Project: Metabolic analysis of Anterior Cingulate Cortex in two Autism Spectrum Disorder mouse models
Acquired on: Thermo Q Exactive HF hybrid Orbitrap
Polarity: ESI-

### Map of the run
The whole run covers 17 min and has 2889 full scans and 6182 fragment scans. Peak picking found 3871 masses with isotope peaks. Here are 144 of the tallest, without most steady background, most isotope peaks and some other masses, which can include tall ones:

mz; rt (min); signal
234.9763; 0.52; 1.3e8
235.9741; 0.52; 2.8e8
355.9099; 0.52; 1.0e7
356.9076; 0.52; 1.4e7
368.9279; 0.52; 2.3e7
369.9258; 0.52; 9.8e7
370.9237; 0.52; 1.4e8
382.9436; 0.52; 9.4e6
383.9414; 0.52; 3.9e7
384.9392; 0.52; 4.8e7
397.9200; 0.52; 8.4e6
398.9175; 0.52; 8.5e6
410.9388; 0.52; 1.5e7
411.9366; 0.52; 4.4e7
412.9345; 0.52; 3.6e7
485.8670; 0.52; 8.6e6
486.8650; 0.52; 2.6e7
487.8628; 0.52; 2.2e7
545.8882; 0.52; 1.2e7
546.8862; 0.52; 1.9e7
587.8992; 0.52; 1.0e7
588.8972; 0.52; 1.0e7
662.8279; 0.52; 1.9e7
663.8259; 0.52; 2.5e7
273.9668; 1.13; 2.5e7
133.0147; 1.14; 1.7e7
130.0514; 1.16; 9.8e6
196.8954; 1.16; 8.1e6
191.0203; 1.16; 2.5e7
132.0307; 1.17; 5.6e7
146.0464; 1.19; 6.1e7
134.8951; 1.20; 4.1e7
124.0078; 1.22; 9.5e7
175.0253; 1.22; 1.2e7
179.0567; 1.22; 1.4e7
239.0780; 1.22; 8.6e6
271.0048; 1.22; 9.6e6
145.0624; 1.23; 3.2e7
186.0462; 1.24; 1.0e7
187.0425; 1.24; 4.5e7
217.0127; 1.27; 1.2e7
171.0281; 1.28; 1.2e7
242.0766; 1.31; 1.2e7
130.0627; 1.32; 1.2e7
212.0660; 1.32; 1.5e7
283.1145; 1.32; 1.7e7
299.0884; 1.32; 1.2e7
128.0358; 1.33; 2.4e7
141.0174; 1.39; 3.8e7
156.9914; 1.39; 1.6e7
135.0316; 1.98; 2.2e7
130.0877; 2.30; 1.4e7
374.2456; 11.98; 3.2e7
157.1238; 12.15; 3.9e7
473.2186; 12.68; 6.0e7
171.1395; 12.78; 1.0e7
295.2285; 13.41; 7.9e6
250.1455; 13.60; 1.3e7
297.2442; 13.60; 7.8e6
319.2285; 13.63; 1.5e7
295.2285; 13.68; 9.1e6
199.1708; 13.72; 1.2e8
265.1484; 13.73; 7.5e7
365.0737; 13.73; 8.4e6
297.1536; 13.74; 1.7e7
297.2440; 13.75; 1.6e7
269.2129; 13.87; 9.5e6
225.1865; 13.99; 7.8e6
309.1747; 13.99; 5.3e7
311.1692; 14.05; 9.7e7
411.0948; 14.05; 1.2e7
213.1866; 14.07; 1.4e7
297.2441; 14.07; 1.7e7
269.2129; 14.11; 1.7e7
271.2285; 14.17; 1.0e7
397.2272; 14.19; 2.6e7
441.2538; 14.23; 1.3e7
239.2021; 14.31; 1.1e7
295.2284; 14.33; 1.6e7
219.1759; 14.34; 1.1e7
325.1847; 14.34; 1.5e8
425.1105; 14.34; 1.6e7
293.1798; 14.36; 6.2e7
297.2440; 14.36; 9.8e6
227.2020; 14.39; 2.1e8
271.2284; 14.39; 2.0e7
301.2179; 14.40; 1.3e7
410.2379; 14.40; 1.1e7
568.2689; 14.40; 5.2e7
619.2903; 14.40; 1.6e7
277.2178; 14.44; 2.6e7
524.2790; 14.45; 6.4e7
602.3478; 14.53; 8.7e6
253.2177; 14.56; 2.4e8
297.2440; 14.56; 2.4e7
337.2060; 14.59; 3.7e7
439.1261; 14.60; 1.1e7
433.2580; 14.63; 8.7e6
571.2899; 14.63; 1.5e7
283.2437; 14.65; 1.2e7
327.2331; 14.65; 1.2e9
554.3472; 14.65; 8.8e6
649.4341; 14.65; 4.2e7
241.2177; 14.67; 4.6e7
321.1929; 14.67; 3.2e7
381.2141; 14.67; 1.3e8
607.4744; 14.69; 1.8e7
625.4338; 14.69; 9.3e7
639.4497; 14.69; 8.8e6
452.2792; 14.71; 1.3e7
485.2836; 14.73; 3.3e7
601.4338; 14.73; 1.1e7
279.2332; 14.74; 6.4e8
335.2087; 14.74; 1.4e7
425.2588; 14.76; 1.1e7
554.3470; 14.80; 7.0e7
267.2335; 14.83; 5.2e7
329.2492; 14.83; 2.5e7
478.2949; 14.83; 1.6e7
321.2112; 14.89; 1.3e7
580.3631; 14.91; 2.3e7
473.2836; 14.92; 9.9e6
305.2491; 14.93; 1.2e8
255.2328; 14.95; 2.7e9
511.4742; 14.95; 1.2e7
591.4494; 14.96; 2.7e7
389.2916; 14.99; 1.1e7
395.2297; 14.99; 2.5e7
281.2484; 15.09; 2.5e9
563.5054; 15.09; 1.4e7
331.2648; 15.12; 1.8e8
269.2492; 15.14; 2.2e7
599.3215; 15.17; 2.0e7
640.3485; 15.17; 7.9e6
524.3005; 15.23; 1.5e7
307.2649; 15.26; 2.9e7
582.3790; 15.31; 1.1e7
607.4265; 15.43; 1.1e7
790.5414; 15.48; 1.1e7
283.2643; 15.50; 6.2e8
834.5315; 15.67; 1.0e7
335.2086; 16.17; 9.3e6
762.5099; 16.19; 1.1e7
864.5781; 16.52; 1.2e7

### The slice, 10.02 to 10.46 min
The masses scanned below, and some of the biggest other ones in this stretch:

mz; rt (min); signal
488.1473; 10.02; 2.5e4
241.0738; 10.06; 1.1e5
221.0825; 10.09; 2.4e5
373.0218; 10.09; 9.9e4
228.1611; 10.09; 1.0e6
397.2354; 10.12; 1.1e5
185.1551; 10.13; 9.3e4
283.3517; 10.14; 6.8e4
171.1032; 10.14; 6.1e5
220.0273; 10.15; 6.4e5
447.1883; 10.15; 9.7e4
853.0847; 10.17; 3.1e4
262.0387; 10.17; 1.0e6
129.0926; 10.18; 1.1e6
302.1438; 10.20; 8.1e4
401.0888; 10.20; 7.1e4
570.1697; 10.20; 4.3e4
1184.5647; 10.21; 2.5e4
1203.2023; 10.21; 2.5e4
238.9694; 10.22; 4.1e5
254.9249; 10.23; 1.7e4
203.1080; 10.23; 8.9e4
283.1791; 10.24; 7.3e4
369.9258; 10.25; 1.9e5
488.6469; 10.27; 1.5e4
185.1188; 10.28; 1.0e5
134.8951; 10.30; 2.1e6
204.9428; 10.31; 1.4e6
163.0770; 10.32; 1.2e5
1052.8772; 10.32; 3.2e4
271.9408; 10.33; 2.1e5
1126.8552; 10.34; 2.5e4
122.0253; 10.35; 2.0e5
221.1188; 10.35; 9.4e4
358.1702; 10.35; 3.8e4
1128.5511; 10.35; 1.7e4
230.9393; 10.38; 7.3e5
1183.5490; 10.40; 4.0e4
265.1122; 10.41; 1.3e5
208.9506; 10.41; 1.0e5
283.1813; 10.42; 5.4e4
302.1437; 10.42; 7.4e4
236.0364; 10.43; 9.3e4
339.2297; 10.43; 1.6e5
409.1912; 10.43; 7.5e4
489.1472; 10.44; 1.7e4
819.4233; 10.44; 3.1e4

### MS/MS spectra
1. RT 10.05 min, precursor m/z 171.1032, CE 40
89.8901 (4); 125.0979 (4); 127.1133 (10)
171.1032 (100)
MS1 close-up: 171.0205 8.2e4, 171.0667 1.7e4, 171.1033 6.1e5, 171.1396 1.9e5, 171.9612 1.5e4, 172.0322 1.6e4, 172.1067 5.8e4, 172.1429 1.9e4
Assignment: Assigned product ions: 127.1133 C8H15O-, 125.0979 C8H13O-. The ion is C9H15O3-. (p = 0.99)

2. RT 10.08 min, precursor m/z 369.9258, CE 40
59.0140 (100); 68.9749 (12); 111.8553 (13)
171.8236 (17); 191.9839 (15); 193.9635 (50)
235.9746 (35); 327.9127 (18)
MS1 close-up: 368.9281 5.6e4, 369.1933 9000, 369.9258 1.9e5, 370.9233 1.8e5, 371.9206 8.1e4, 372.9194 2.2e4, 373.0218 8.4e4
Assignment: Likely inorganic or metal-containing ion. (p = 0.80)

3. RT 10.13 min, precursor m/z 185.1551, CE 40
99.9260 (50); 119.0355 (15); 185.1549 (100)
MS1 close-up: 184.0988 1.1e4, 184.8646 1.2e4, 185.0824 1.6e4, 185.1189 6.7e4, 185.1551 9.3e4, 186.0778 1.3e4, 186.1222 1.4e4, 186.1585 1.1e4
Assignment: The ion is C11H21O2-. A better scan would help confirm this. The spectrum may be mixed.

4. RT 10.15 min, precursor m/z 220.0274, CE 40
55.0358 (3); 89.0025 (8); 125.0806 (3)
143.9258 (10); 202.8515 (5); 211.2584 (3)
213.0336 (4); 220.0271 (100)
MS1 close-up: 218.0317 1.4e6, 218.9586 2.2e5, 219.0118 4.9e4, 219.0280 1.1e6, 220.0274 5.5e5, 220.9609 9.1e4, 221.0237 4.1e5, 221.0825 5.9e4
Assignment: Likely inorganic or metal-containing ion. A better scan would help confirm this. (p = 0.78)

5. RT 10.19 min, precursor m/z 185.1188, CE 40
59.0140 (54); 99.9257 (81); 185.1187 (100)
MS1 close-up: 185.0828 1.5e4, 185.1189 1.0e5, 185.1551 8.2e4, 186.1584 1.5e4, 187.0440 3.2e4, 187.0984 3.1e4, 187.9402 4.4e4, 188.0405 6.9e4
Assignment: Tentative composition C10H17O3-.

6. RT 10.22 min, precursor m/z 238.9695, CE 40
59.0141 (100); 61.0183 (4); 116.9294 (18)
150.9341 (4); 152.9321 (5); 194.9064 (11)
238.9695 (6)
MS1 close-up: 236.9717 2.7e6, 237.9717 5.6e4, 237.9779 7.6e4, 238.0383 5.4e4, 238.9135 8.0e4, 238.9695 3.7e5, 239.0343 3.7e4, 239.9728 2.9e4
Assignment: Formula candidates: C6H7O6S2- 0.44.

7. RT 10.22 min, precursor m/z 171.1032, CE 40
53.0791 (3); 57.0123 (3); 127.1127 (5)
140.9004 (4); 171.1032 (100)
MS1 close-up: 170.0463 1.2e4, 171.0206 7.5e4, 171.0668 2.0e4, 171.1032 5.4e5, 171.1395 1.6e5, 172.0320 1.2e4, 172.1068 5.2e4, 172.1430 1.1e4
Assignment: The ion is C9H15O3-.

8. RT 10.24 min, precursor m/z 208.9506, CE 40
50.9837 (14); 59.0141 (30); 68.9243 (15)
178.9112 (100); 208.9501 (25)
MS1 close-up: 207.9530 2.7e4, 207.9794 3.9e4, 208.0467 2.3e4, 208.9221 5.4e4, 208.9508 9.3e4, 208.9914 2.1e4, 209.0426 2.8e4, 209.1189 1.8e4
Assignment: Likely inorganic or metal-containing ion. (p = 0.65) The spectrum may be mixed.

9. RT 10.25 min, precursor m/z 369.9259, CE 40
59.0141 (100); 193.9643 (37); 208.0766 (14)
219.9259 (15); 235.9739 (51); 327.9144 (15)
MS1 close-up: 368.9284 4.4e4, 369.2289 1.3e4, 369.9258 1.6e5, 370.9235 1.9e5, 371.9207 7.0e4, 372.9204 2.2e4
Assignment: Likely inorganic or metal-containing ion. (p = 0.80)

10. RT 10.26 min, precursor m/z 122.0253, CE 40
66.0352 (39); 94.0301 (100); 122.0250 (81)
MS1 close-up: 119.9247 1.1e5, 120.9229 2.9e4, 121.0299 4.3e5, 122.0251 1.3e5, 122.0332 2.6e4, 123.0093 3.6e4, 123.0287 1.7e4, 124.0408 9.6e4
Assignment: Fragments: 94.0301 C5H4NO-, 66.0352 C4H4N-. Likely formula C6H5NO2 ([M-H]-, ion C6H4NO2-). (p = 0.99).
Possible structures for C6H5NO2 [M-H]- (probability):
1H-pyrrole-2,5-dicarbaldehyde, O=Cc1ccc(C=O)[nH]1: 0.08
1H-pyrrole-2,4-dicarbaldehyde, O=Cc1c[nH]c(C=O)c1: 0.05
none of these: 0.87

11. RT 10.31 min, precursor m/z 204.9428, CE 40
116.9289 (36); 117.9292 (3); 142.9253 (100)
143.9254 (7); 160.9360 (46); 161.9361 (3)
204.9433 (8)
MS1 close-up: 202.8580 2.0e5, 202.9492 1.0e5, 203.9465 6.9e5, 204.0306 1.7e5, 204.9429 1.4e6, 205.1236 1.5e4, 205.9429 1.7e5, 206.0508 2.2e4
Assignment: Likely inorganic or metal-containing ion. (p = 0.80)

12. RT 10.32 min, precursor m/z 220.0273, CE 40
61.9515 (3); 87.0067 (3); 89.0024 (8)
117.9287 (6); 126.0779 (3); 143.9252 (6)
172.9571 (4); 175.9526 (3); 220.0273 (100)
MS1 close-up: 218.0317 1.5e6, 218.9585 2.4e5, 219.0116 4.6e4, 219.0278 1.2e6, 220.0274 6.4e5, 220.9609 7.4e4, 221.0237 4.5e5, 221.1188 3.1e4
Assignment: Likely inorganic or metal-containing ion. (p = 0.65)

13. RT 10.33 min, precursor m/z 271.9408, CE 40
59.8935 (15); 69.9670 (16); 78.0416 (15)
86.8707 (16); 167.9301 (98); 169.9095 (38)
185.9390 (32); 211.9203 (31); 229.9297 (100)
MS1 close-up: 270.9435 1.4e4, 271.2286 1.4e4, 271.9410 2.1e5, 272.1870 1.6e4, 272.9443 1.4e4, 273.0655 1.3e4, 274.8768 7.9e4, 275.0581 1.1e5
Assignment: Likely inorganic or metal-containing ion. (p = 0.80)

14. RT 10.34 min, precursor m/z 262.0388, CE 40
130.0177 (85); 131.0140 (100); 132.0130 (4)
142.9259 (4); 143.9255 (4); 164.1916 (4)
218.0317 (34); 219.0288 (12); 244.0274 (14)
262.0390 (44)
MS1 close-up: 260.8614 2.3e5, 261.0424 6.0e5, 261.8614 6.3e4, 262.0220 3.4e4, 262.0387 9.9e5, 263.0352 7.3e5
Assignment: Likely metal adduct ion. (p = 0.60)

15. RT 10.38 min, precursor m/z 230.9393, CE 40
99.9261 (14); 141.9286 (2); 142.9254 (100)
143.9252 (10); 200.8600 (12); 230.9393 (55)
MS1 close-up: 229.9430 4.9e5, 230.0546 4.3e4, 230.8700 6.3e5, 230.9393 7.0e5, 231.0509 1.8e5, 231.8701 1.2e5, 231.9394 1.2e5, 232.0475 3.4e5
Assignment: Likely inorganic or metal-containing ion. (p = 0.80) The spectrum may be mixed.

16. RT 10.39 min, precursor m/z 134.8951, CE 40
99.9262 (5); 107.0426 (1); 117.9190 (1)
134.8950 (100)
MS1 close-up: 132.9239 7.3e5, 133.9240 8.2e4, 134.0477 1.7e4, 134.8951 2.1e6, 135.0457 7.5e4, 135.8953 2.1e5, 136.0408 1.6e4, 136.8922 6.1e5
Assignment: Likely inorganic or metal-containing ion. A better scan would help confirm this. (p = 0.78)

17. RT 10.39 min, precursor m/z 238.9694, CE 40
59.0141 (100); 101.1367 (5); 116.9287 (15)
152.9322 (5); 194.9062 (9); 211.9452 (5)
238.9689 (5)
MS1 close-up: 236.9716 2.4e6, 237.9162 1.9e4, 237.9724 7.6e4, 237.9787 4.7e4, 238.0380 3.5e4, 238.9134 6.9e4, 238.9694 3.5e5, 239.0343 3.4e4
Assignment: Formula candidates: C6H7O6S2- 0.30.

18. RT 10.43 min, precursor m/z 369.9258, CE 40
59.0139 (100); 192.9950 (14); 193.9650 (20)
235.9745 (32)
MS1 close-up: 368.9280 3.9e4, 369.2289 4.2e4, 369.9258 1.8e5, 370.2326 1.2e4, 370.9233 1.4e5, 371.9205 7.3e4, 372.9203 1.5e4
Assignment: Likely inorganic or metal-containing ion. (p = 0.80)

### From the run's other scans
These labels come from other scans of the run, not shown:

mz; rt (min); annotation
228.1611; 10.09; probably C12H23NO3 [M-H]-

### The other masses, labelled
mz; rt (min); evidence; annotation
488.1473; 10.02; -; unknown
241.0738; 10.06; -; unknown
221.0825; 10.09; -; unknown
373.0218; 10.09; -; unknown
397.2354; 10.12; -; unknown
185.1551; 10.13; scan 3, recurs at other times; probably C11H21O2- (the spectrum may be mixed) (perhaps background, or a peak's tail)
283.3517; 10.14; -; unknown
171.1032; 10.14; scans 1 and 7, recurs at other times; C9H15O3- (perhaps background, or a peak's tail)
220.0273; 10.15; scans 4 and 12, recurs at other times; probably an inorganic or metal-containing ion (perhaps background, or a peak's tail)
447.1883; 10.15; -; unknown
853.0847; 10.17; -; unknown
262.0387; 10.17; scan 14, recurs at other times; probably a metal adduct ion (perhaps background, or a peak's tail)
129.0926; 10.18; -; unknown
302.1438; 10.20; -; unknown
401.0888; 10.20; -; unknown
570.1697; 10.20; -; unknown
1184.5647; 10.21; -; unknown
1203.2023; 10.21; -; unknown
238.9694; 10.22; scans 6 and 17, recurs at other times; unknown (perhaps background, or a peak's tail)
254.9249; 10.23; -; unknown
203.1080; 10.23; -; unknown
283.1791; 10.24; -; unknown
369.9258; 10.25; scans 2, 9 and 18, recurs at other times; probably an inorganic or metal-containing ion (perhaps background, or a peak's tail)
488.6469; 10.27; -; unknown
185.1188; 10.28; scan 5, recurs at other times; tentatively C10H17O3- (perhaps background, or a peak's tail)
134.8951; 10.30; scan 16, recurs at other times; probably an inorganic or metal-containing ion (perhaps background, or a peak's tail)
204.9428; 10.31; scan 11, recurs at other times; probably an inorganic or metal-containing ion (perhaps background, or a peak's tail)
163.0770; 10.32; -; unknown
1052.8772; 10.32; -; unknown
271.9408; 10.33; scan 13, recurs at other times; probably an inorganic or metal-containing ion (perhaps background, or a peak's tail)
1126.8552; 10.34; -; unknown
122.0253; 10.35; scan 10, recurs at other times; probably C6H5NO2 [M-H]- (perhaps background, or a peak's tail)
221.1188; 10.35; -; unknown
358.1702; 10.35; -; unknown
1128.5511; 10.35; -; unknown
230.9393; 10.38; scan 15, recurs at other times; probably an inorganic or metal-containing ion (perhaps background, or a peak's tail)
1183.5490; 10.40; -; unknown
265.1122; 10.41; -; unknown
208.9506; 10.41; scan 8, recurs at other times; probably an inorganic or metal-containing ion (perhaps background, or a peak's tail)
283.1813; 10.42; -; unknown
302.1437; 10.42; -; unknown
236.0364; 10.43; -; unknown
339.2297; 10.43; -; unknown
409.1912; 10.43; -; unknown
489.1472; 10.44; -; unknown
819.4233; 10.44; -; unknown